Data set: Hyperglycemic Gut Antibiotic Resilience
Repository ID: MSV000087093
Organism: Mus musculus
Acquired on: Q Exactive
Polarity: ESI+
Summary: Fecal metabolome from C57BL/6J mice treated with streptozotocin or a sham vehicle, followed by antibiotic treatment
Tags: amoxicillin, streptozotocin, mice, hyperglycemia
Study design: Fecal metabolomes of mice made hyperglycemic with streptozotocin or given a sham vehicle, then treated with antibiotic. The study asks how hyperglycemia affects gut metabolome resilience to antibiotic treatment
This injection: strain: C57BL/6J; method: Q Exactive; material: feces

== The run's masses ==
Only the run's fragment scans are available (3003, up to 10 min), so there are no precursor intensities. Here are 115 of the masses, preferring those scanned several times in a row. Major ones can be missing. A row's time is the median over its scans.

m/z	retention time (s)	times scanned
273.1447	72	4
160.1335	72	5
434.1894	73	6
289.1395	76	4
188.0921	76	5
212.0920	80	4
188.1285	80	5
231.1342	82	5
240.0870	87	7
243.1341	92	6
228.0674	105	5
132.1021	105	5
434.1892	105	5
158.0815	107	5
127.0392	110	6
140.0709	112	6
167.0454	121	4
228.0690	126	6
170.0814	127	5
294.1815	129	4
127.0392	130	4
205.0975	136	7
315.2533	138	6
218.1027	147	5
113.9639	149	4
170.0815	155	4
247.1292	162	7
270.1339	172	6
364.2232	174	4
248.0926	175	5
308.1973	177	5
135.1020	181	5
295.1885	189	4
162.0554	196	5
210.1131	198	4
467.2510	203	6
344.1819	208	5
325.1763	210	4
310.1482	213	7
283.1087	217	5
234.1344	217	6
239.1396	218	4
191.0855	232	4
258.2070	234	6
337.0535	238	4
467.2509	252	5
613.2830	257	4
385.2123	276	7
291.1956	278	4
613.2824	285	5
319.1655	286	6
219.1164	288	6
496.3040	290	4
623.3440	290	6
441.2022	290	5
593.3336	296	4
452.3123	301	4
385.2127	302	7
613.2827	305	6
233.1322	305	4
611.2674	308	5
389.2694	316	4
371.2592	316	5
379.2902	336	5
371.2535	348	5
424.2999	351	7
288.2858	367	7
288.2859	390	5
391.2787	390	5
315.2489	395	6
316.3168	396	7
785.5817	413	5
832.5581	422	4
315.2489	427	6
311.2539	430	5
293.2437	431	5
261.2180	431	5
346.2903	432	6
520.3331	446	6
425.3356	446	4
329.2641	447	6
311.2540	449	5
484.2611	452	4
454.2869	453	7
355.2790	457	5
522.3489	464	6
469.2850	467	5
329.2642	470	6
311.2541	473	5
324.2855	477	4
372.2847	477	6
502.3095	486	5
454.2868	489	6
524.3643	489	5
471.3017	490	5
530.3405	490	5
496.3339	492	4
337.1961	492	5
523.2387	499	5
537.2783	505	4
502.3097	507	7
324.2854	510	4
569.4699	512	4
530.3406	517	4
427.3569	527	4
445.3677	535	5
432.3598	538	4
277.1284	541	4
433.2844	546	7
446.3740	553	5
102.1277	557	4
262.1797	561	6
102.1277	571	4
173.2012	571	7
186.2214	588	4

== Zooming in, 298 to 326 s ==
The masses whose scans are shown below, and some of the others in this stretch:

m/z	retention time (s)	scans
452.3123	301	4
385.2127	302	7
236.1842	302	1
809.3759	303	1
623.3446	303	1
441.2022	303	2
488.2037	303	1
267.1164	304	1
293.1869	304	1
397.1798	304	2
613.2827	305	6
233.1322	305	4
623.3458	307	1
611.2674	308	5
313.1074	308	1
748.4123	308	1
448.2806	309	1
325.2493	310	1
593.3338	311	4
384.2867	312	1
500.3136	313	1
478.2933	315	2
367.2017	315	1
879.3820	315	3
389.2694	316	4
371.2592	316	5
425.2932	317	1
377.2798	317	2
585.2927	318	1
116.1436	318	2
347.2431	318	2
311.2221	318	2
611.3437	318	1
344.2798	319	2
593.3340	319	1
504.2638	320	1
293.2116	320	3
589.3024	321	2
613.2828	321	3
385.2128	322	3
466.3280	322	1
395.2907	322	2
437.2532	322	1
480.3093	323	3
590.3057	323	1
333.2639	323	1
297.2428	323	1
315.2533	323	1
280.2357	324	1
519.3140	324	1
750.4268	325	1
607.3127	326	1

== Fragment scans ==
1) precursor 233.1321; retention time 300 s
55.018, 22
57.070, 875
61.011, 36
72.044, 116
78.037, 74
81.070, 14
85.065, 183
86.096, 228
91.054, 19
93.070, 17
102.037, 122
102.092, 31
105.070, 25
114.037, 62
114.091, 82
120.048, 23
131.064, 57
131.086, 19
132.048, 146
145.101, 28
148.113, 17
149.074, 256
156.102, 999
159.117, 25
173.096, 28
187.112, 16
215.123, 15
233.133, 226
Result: Ion C10H21N2O2S+, likely [M+H]+ of C10H20N2O2S; structure open. Likely class: Carboxylic acids and derivatives.
Ranked candidates for C10H20N2O2S [M+H]+: 0.15 CCC(C)C(=O)NCCC(=O)NCCS (in silico) | 0.85 none of these
Peaks: 57.070 = C4H9+ | 72.044 = C3H6NO+ | 78.037 = C2H8NS+ | 85.065 = C5H9O+ | 86.096 = C5H12N+ | 102.037 = C4H8NS+ | 114.037 = C5H8NS+ | 114.091 = C6H12NO+ | 131.064 = C5H11N2S+ | 132.048 = C5H10NOS+ | 149.074 = C5H13N2OS+ | 156.102 = C8H14NO2+ | 233.133 = C10H21N2O2S+ precursor

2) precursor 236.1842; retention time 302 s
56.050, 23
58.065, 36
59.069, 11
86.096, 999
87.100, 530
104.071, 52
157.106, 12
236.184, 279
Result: Fragments with one fitting formula: 104.071 C4H10NO2+, 86.096 C5H12N+. Possible markers: 86.096 (leucine or isoleucine immonium).

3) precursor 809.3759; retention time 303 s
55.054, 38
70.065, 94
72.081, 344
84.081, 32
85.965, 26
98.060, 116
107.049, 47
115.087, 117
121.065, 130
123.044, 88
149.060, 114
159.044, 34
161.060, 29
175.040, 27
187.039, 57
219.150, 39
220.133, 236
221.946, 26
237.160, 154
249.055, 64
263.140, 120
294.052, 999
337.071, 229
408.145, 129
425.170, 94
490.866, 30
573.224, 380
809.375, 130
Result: Fragments with one fitting formula: 123.044 C7H7O2+, 121.065 C8H9O+, 115.087 C5H11N2O+, 98.060 C5H8NO+, 72.081 C4H10N+, 70.065 C4H8N+.

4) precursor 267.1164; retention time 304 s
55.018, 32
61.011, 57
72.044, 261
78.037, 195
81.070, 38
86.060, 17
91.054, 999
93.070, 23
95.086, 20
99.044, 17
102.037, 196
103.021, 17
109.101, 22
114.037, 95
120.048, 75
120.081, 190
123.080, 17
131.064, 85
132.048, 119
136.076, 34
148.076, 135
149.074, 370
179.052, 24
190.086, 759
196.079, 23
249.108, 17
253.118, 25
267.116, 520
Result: Ion formula C13H19N2O2S+; adduct and structure open.
Peaks: 61.011 = C2H5S+ | 72.044 = C3H6NO+ | 78.037 = C2H8NS+ | 91.054 = C7H7+ | 102.037 = C4H8NS+ | 114.037 = C5H8NS+ | 120.048 = C4H10NOS+ | 120.081 = C8H10N+ | 131.064 = C5H11N2S+ | 132.048 = C5H10NOS+ | 148.076 = C9H10NO+ | 149.074 = C5H13N2OS+ | 190.086 = C11H12NO2+ | 267.116 = C13H19N2O2S+ precursor

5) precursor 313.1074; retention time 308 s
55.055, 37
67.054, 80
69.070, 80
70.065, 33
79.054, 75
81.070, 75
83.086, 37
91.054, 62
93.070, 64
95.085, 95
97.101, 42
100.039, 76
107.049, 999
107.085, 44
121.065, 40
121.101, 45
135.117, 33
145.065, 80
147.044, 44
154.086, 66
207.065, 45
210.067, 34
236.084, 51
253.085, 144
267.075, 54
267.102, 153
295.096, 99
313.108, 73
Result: Ion formula C18H17O5+; adduct and structure open.
Peaks: 67.054 = C5H7+ | 69.070 = C5H9+ | 79.054 = C6H7+ | 81.070 = C6H9+ | 91.054 = C7H7+ | 93.070 = C7H9+ | 95.085 = C7H11+ | 107.049 = C7H7O+ | 107.085 = C8H11+ | 121.065 = C8H9O+ | 145.065 = C10H9O+ | 147.044 = C9H7O2+ | 207.065 = C11H11O4+ | 253.085 = C16H13O3+ | 267.102 = C17H15O3+ | 295.096 = C18H15O4+ | 313.108 = C18H17O5+ precursor

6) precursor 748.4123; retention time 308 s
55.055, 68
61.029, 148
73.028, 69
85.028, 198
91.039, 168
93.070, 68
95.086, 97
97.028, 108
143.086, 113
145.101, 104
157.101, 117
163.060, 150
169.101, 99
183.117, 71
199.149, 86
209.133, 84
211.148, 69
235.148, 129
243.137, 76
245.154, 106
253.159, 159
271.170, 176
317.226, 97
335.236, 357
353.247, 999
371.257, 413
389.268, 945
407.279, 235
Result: Ion C36H62NO15+, likely [M+NH4]+ of C36H58O15; structure open. Likely class: Steroids and steroid derivatives.
Peaks: 55.055 = C4H7+ | 61.029 = C2H5O2+ | 73.028 = C3H5O2+ | 85.028 = C4H5O2+ | 91.039 = C3H7O3+ | 93.070 = C7H9+ | 95.086 = C7H11+ | 97.028 = C5H5O2+ | 143.086 = C11H11+ | 145.101 = C11H13+ | 157.101 = C12H13+ | 163.060 = C6H11O5+ | 169.101 = C13H13+ | 183.117 = C14H15+ | 199.149 = C15H19+ | 209.133 = C16H17+ | 211.148 = C16H19+ | 235.148 = C18H19+ | 243.137 = C16H19O2+ | 245.154 = C16H21O2+ | 253.159 = C18H21O+ | 271.170 = C18H23O2+ | 317.226 = C24H29+ | 335.236 = C24H31O+ | 353.247 = C24H33O2+ | 371.257 = C24H35O3+ | 389.268 = C24H37O4+ | 407.279 = C24H39O5+

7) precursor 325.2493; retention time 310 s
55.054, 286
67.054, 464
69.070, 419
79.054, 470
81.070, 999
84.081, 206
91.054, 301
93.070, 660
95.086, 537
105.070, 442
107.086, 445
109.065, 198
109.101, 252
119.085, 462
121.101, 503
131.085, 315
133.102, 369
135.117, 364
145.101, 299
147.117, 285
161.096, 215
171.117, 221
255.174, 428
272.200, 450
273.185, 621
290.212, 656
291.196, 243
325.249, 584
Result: Ion formula probably C18H33N2O3+.
Peaks: 55.054 = C4H7+ | 67.054 = C5H7+ | 69.070 = C5H9+ | 79.054 = C6H7+ | 81.070 = C6H9+ | 84.081 = C5H10N+ | 91.054 = C7H7+ | 93.070 = C7H9+ | 95.086 = C7H11+ | 105.070 = C8H9+ | 107.086 = C8H11+ | 109.065 = C7H9O+ | 109.101 = C8H13+ | 119.085 = C9H11+ | 121.101 = C9H13+ | 131.085 = C10H11+ | 133.102 = C10H13+ | 135.117 = C10H15+ | 145.101 = C11H13+ | 147.117 = C11H15+ | 161.096 = C11H13O+ | 171.117 = C13H15+ | 272.200 = C18H26NO+ | 290.212 = C18H28NO2+ | 325.249 = C18H33N2O3+ precursor

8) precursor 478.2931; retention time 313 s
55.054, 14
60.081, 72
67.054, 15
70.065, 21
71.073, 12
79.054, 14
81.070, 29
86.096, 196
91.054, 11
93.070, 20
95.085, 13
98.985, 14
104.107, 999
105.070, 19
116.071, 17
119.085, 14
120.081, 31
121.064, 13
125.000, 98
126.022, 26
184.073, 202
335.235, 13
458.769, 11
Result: Ion C23H45NO7P+, likely [M+H]+ of C23H44NO7P; structure open. Likely class: Glycerophospholipids.
Peaks: 60.081 = C3H10N+ | 86.096 = C5H12N+ | 104.107 = C5H14NO+ | 125.000 = C2H6O4P+ | 184.073 = C5H15NO4P+

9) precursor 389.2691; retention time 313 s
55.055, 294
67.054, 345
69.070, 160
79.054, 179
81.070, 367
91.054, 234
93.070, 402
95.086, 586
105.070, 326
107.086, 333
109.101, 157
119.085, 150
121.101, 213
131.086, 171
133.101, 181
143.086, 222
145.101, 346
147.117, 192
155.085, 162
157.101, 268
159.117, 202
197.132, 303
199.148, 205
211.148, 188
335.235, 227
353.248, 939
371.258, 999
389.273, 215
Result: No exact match. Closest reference: cholic acid, CC(CCC(=O)O)C1CCC2C3C(O)CC4CC(O)CCC4(C)C3CC(O)C12C ([M+H-H2O]+ 391.2843), shifted by -2.0157 (-H2). Ion formula C24H37O4+. The link is tentative.
Peaks: 55.055 = C4H7+ | 67.054 = C5H7+ | 69.070 = C5H9+ | 79.054 = C6H7+ | 81.070 = C6H9+ | 91.054 = C7H7+ | 93.070 = C7H9+ | 95.086 = C7H11+ | 105.070 = C8H9+ | 107.086 = C8H11+ | 109.101 = C8H13+ | 119.085 = C9H11+ | 121.101 = C9H13+ | 131.086 = C10H11+ | 133.101 = C10H13+ | 143.086 = C11H11+ | 145.101 = C11H13+ | 147.117 = C11H15+ | 155.085 = C12H11+ | 157.101 = C12H13+ | 159.117 = C12H15+ | 197.132 = C15H17+ | 199.148 = C15H19+ | 211.148 = C16H19+ | 353.248 = C24H33O2+ | 371.258 = C24H35O3+ | 389.273 = C24H37O4+ precursor

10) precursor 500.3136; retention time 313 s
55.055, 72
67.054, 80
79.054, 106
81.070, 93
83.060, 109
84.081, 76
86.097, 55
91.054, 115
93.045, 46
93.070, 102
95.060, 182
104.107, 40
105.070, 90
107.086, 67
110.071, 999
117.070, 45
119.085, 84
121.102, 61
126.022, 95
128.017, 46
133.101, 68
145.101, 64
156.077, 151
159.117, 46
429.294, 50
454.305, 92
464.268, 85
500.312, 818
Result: Level 4: C28H41N3O5 | [M+H]+.
Peaks: 55.055 = C4H7+ | 67.054 = C5H7+ | 79.054 = C6H7+ | 81.070 = C6H9+ | 83.060 = C4H7N2+ | 84.081 = C5H10N+ | 86.097 = C5H12N+ | 91.054 = C7H7+ | 93.045 = C5H5N2+ | 93.070 = C7H9+ | 95.060 = C5H7N2+ | 104.107 = C5H14NO+ | 105.070 = C8H9+ | 107.086 = C8H11+ | 110.071 = C5H8N3+ | 117.070 = C9H9+ | 119.085 = C9H11+ | 121.102 = C9H13+ | 133.101 = C10H13+ | 145.101 = C11H13+ | 156.077 = C6H10N3O2+ | 159.117 = C12H15+ | 454.305 = C27H40N3O3+ | 500.312 = C28H42N3O5+ precursor

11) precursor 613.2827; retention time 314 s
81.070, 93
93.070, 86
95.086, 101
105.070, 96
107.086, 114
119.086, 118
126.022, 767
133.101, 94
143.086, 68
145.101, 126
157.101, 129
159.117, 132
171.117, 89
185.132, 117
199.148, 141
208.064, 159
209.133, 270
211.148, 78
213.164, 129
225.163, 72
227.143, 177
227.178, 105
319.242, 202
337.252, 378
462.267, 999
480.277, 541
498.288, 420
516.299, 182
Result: [M+NH4]+ of C26H45NO10S2; a weak lead is 3-Sulfocholyltaurine, CC(CCC(=O)NCCS(=O)(=O)O)C1CCC2C3C(O)CC4CC(OS(=O)(=O)O)CCC4(C)C3CC(O)C12C or something close to it. Likely class: Steroids and steroid derivatives.
Ranked candidates for C26H45NO10S2 [M+NH4]+: 0.26 3-Sulfocholyltaurine, CC(CCC(=O)NCCS(=O)(=O)O)C1CCC2C3C(O)CC4CC(OS(=O)(=O)O)CCC4(C)C3CC(O)C12C | 0.16 CC(CCC(=O)NCCS(=O)(=O)O)C1CCC2C3C(OS(=O)(=O)O)CC4CC(O)CCC4(C)C3CC(O)C12C | 0.58 none of these
Peaks: 81.070 = C6H9+ | 93.070 = C7H9+ | 95.086 = C7H11+ | 105.070 = C8H9+ | 107.086 = C8H11+ | 119.086 = C9H11+ | 126.022 = C2H8NO3S+ | 133.101 = C10H13+ | 143.086 = C11H11+ | 145.101 = C11H13+ | 157.101 = C12H13+ | 159.117 = C12H15+ | 171.117 = C13H15+ | 185.132 = C14H17+ | 199.148 = C15H19+ | 208.064 = C7H14NO4S+ | 211.148 = C16H19+ | 213.164 = C16H21+ | 225.163 = C17H21+ | 227.143 = C16H19O+ | 227.178 = C17H23+ | 516.299 = C26H46NO7S+

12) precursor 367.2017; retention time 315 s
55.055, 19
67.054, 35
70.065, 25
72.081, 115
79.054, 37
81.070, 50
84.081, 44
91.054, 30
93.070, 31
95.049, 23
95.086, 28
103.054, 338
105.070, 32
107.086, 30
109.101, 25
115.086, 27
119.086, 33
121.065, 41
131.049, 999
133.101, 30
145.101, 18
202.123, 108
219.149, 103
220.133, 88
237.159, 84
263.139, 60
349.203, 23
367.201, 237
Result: Ion C22H27N2O3+, likely [M+H]+ of C22H26N2O3; structure open.
Ranked candidates for C22H26N2O3 [M+H]+: 0.13 O=C(C=Cc1ccccc1)NCCCCNC(=O)CCc1ccc(O)cc1 (in silico) | 0.05 O=C(C=Cc1ccccc1)NCCCCNC(=O)C(O)Cc1ccccc1 (in silico) | 0.82 none of these
Peaks: 72.081 = C4H10N+ | 81.070 = C6H9+ | 84.081 = C5H10N+ | 103.054 = C8H7+ | 121.065 = C8H9O+ | 131.049 = C9H7O+ | 202.123 = C13H16NO+ | 219.149 = C13H19N2O+ | 220.133 = C13H18NO2+ | 237.159 = C13H21N2O2+ | 263.139 = C14H19N2O3+ | 367.201 = C22H27N2O3+ precursor

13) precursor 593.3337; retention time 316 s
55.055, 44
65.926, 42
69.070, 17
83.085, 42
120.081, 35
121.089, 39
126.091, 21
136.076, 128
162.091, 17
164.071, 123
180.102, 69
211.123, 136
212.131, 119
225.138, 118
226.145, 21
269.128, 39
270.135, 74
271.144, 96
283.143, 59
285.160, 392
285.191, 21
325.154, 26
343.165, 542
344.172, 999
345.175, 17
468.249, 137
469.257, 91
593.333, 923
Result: Ion C33H45N4O6+, likely [M+H]+ of C33H44N4O6; structure open. Likely class: Tetrapyrroles and derivatives.
Ranked candidates for C33H44N4O6 [M+H]+: 0.17 CCC1=C(C)C(CC2=NC(=Cc3[nH]c(CC4NC(=O)C(C)C4CC)c(C)c3CCC(=O)O)C(CCC(=O)O)=C2C)NC1=O (in silico) | 0.83 none of these
Peaks: 55.055 = C4H7+ | 83.085 = C6H11+ | 136.076 = C8H10NO+ | 164.071 = C9H10NO2+ | 180.102 = C10H14NO2+ | 211.123 = C14H15N2+ | 212.131 = C14H16N2+• | 225.138 = C15H17N2+ | 270.135 = C13H20NO5+ | 271.144 = C16H19N2O2+ | 283.143 = C17H19N2O2+ | 285.160 = C17H21N2O2+ | 343.165 = C19H23N2O4+ | 344.172 = C19H24N2O4+• | 468.249 = C26H34N3O5+ | 593.333 = C33H45N4O6+ precursor

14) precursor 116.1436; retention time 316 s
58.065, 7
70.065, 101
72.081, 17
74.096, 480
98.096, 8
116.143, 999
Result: Ion C7H18N+, likely [M+H]+ of C7H17N; structure open. Likely class: Organonitrogen compounds.
Ranked candidates for C7H17N [M+H]+: 0.17 Butylisopropylamine, CCCCNC(C)C | 0.03 methanidyl(dipropyl)azanium, [CH2-][NH+](CCC)CCC | 0.80 none of these
Peaks: 74.096 = C4H12N+ | 116.143 = C7H18N+ precursor

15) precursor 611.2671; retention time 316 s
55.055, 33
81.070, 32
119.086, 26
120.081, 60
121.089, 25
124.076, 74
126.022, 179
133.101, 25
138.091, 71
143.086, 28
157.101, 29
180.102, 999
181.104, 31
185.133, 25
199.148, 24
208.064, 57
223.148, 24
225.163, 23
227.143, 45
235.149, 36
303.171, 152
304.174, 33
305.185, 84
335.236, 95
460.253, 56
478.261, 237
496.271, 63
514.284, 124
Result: Ion formula probably C26H47N2O10S2+. A better scan would help confirm this.
Peaks: 120.081 = C8H10N+ | 124.076 = C7H10NO+ | 126.022 = C2H8NO3S+ | 138.091 = C8H12NO+ | 180.102 = C10H14NO2+ | 208.064 = C7H14NO4S+ | 227.143 = C16H19O+ | 303.171 = C17H23N2O3+ | 305.185 = C17H25N2O3+ | 514.284 = C26H44NO7S+

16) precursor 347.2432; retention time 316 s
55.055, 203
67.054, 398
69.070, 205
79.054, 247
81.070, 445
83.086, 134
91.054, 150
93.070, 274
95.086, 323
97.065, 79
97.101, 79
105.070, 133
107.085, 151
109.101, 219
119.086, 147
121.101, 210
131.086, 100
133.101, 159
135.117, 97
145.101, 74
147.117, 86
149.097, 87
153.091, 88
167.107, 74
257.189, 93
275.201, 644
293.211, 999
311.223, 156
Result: Ion C18H35O6+, likely [M+H]+ of C18H34O6; structure open. Likely class: Fatty Acyls.
Peaks: 55.055 = C4H7+ | 67.054 = C5H7+ | 69.070 = C5H9+ | 79.054 = C6H7+ | 81.070 = C6H9+ | 83.086 = C6H11+ | 91.054 = C7H7+ | 93.070 = C7H9+ | 95.086 = C7H11+ | 97.065 = C6H9O+ | 97.101 = C7H13+ | 105.070 = C8H9+ | 107.085 = C8H11+ | 109.101 = C8H13+ | 119.086 = C9H11+ | 121.101 = C9H13+ | 131.086 = C10H11+ | 133.101 = C10H13+ | 135.117 = C10H15+ | 145.101 = C11H13+ | 147.117 = C11H15+ | 149.097 = C10H13O+ | 153.091 = C9H13O2+ | 167.107 = C10H15O2+ | 257.189 = C18H25O+ | 275.201 = C18H27O2+ | 293.211 = C18H29O3+ | 311.223 = C18H31O4+

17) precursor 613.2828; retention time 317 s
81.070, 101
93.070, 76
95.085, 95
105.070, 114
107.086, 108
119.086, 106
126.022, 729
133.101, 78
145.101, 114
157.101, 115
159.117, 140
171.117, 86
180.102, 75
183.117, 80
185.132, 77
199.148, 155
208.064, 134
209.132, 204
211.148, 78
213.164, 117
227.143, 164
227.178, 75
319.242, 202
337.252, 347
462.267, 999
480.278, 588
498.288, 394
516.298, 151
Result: Ion formula C26H49N2O10S2+; adduct and structure open. Likely class: Steroids and steroid derivatives.
Peaks: 81.070 = C6H9+ | 93.070 = C7H9+ | 95.085 = C7H11+ | 105.070 = C8H9+ | 107.086 = C8H11+ | 119.086 = C9H11+ | 126.022 = C2H8NO3S+ | 133.101 = C10H13+ | 145.101 = C11H13+ | 157.101 = C12H13+ | 159.117 = C12H15+ | 171.117 = C13H15+ | 180.102 = C10H14NO2+ | 183.117 = C14H15+ | 185.132 = C14H17+ | 199.148 = C15H19+ | 208.064 = C7H14NO4S+ | 211.148 = C16H19+ | 213.164 = C16H21+ | 227.143 = C16H19O+ | 516.298 = C26H46NO7S+

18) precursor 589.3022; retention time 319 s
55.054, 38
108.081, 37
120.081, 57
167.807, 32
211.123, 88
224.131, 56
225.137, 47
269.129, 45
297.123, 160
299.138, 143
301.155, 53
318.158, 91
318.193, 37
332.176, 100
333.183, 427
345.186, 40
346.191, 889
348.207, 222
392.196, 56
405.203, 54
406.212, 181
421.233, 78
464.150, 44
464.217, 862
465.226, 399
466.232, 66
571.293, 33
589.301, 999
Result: Ion C33H41N4O6+, likely [M+H]+ of C33H40N4O6; structure open. Likely class: Tetrapyrroles and derivatives.
Ranked candidates for C33H40N4O6 [M+H]+: 0.10 CC=C1C(=CC2=NC(=Cc3[nH]c(CC4NC(=O)C(CC)=C4C)c(C)c3CCC(=O)O)C(CCC(=O)O)=C2C)NC(=O)C1C (in silico) | 0.90 none of these
Peaks: 55.054 = C4H7+ | 108.081 = C7H10N+ | 120.081 = C8H10N+ | 211.123 = C14H15N2+ | 269.129 = C16H17N2O2+ | 297.123 = C17H17N2O3+ | 299.138 = C17H19N2O3+ | 301.155 = C17H21N2O3+ | 318.158 = C17H22N2O4+• | 332.176 = C21H22N3O+ | 345.186 = C24H25O2+ | 346.191 = C22H24N3O+ | 348.207 = C22H26N3O+ | 392.196 = C23H26N3O3+ | 405.203 = C21H29N2O6+ | 406.212 = C24H28N3O3+ | 421.233 = C22H33N2O6+ | 464.217 = C26H30N3O5+ | 589.301 = C33H41N4O6+ precursor

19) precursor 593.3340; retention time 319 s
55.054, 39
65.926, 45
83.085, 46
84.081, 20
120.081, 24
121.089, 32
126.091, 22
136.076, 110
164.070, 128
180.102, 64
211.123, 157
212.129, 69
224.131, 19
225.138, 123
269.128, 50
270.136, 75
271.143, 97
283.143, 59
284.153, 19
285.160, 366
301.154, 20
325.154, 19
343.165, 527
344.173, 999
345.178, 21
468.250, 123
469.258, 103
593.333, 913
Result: Ion C33H45N4O6+, likely [M+H]+ of C33H44N4O6; structure open. Likely class: Tetrapyrroles and derivatives.
Ranked candidates for C33H44N4O6 [M+H]+: 0.17 CCC1=C(C)C(CC2=NC(=Cc3[nH]c(CC4NC(=O)C(C)C4CC)c(C)c3CCC(=O)O)C(CCC(=O)O)=C2C)NC1=O (in silico) | 0.83 none of these
Peaks: 83.085 = C6H11+ | 136.076 = C8H10NO+ | 164.070 = C9H10NO2+ | 180.102 = C10H14NO2+ | 211.123 = C14H15N2+ | 225.138 = C15H17N2+ | 269.128 = C16H17N2O2+ | 271.143 = C16H19N2O2+ | 283.143 = C17H19N2O2+ | 285.160 = C17H21N2O2+ | 343.165 = C19H23N2O4+ | 344.173 = C19H24N2O4+• | 468.250 = C26H34N3O5+ | 469.258 = C28H37O6+ | 593.333 = C33H45N4O6+ precursor

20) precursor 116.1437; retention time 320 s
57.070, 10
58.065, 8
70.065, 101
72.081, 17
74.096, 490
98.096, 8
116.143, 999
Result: Ion C7H18N+, likely [M+H]+ of C7H17N; structure open. Likely class: Organonitrogen compounds.
Ranked candidates for C7H17N [M+H]+: 0.17 Butylisopropylamine, CCCCNC(C)C | 0.03 methanidyl(dipropyl)azanium, [CH2-][NH+](CCC)CCC | 0.80 none of these
Peaks: 74.096 = C4H12N+ | 116.143 = C7H18N+ precursor

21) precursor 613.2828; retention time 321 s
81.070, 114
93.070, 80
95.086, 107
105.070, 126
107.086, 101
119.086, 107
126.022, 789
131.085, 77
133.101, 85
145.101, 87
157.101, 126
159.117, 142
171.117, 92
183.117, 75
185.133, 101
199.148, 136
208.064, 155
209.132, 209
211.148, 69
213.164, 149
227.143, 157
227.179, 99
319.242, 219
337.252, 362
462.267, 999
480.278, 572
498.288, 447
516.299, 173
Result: Ion formula C26H49N2O10S2+; adduct and structure open. Likely class: Steroids and steroid derivatives.
Peaks: 81.070 = C6H9+ | 93.070 = C7H9+ | 95.086 = C7H11+ | 105.070 = C8H9+ | 107.086 = C8H11+ | 119.086 = C9H11+ | 126.022 = C2H8NO3S+ | 131.085 = C10H11+ | 133.101 = C10H13+ | 145.101 = C11H13+ | 157.101 = C12H13+ | 159.117 = C12H15+ | 171.117 = C13H15+ | 183.117 = C14H15+ | 185.133 = C14H17+ | 199.148 = C15H19+ | 208.064 = C7H14NO4S+ | 211.148 = C16H19+ | 213.164 = C16H21+ | 227.143 = C16H19O+ | 227.179 = C17H23+ | 516.299 = C26H46NO7S+

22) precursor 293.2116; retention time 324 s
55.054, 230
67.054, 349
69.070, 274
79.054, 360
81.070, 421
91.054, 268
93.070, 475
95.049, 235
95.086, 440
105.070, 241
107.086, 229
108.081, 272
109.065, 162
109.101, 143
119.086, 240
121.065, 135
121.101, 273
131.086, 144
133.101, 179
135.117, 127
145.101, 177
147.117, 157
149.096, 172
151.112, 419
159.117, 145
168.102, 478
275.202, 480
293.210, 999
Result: Ion C18H29O3+, likely [M+H]+ of C18H28O3; structure open.
Peaks: 55.054 = C4H7+ | 67.054 = C5H7+ | 69.070 = C5H9+ | 79.054 = C6H7+ | 81.070 = C6H9+ | 91.054 = C7H7+ | 93.070 = C7H9+ | 95.049 = C6H7O+ | 95.086 = C7H11+ | 105.070 = C8H9+ | 107.086 = C8H11+ | 109.065 = C7H9O+ | 109.101 = C8H13+ | 119.086 = C9H11+ | 121.065 = C8H9O+ | 121.101 = C9H13+ | 131.086 = C10H11+ | 133.101 = C10H13+ | 135.117 = C10H15+ | 145.101 = C11H13+ | 147.117 = C11H15+ | 149.096 = C10H13O+ | 151.112 = C10H15O+ | 159.117 = C12H15+ | 275.202 = C18H27O2+ | 293.210 = C18H29O3+ precursor

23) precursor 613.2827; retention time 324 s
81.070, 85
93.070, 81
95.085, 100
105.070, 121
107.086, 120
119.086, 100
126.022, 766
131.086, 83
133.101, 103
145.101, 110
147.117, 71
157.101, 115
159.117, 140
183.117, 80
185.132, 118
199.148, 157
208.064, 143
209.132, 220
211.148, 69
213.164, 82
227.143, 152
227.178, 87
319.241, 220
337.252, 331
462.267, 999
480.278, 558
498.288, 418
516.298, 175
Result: Ion formula C26H49N2O10S2+; adduct and structure open. Likely class: Steroids and steroid derivatives.
Peaks: 81.070 = C6H9+ | 93.070 = C7H9+ | 95.085 = C7H11+ | 105.070 = C8H9+ | 107.086 = C8H11+ | 119.086 = C9H11+ | 126.022 = C2H8NO3S+ | 131.086 = C10H11+ | 133.101 = C10H13+ | 145.101 = C11H13+ | 147.117 = C11H15+ | 157.101 = C12H13+ | 159.117 = C12H15+ | 183.117 = C14H15+ | 185.132 = C14H17+ | 199.148 = C15H19+ | 208.064 = C7H14NO4S+ | 211.148 = C16H19+ | 213.164 = C16H21+ | 227.143 = C16H19O+ | 227.178 = C17H23+ | 516.298 = C26H46NO7S+

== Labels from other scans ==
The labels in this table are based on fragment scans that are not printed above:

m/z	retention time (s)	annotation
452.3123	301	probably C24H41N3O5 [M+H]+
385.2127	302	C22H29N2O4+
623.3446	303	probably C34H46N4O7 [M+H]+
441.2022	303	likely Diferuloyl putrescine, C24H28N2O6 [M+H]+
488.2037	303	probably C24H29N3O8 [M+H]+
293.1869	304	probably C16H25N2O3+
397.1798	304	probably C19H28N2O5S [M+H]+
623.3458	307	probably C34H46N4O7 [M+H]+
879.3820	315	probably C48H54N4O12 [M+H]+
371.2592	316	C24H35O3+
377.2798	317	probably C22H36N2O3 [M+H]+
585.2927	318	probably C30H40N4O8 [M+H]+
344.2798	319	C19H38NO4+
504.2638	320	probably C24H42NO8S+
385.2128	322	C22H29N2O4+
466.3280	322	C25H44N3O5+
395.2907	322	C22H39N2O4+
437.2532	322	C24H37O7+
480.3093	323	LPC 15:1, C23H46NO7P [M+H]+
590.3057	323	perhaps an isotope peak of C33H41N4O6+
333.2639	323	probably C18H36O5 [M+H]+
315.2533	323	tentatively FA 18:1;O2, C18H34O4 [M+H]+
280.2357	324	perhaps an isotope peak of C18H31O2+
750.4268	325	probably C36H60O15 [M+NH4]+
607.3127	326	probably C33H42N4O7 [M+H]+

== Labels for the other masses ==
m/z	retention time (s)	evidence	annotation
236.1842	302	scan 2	unassigned
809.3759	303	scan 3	unassigned
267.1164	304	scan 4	C13H19N2O2S+
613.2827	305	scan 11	tentatively 3-Sulfocholyltaurine or an isomer, C26H45NO10S2 [M+NH4]+
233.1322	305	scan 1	probably C10H20N2O2S [M+H]+
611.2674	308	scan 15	tentatively C26H47N2O10S2+
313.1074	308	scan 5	C18H17O5+
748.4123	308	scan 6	probably C36H58O15 [M+NH4]+
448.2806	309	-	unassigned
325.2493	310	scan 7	tentatively C18H33N2O3+
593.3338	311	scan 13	probably C33H44N4O6 [M+H]+
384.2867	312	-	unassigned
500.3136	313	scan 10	probably C28H41N3O5 [M+H]+
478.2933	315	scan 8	probably C23H44NO7P [M+H]+
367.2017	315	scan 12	probably C22H26N2O3 [M+H]+
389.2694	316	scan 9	C24H37O4+
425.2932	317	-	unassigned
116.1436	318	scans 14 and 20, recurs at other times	probably C7H17N [M+H]+ (perhaps background, or a peak's tail)
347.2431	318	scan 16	probably C18H34O6 [M+H]+
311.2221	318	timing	probably [M+H-2H2O]+ of the molecule that gives 347.2431 (C18H34O6)
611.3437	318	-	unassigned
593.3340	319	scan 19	probably C33H44N4O6 [M+H]+
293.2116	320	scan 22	probably C18H28O3 [M+H]+
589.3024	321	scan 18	probably C33H40N4O6 [M+H]+
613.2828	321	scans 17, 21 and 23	C26H49N2O10S2+
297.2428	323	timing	probably [M+H-H2O]+ of the molecule that gives 315.2533 (tentatively FA 18:1;O2)
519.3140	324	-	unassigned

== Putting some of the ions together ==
- At 318 s, 2 masses probably come from one molecule, C18H34O6: 347.2431 [M+H]+ and 311.2221 [M+H-2H2O]+.
- At 323 s, 2 masses probably come from one molecule, tentatively FA 18:1;O2 (C18H34O4): 315.2533 [M+H]+ and 297.2428 [M+H-H2O]+.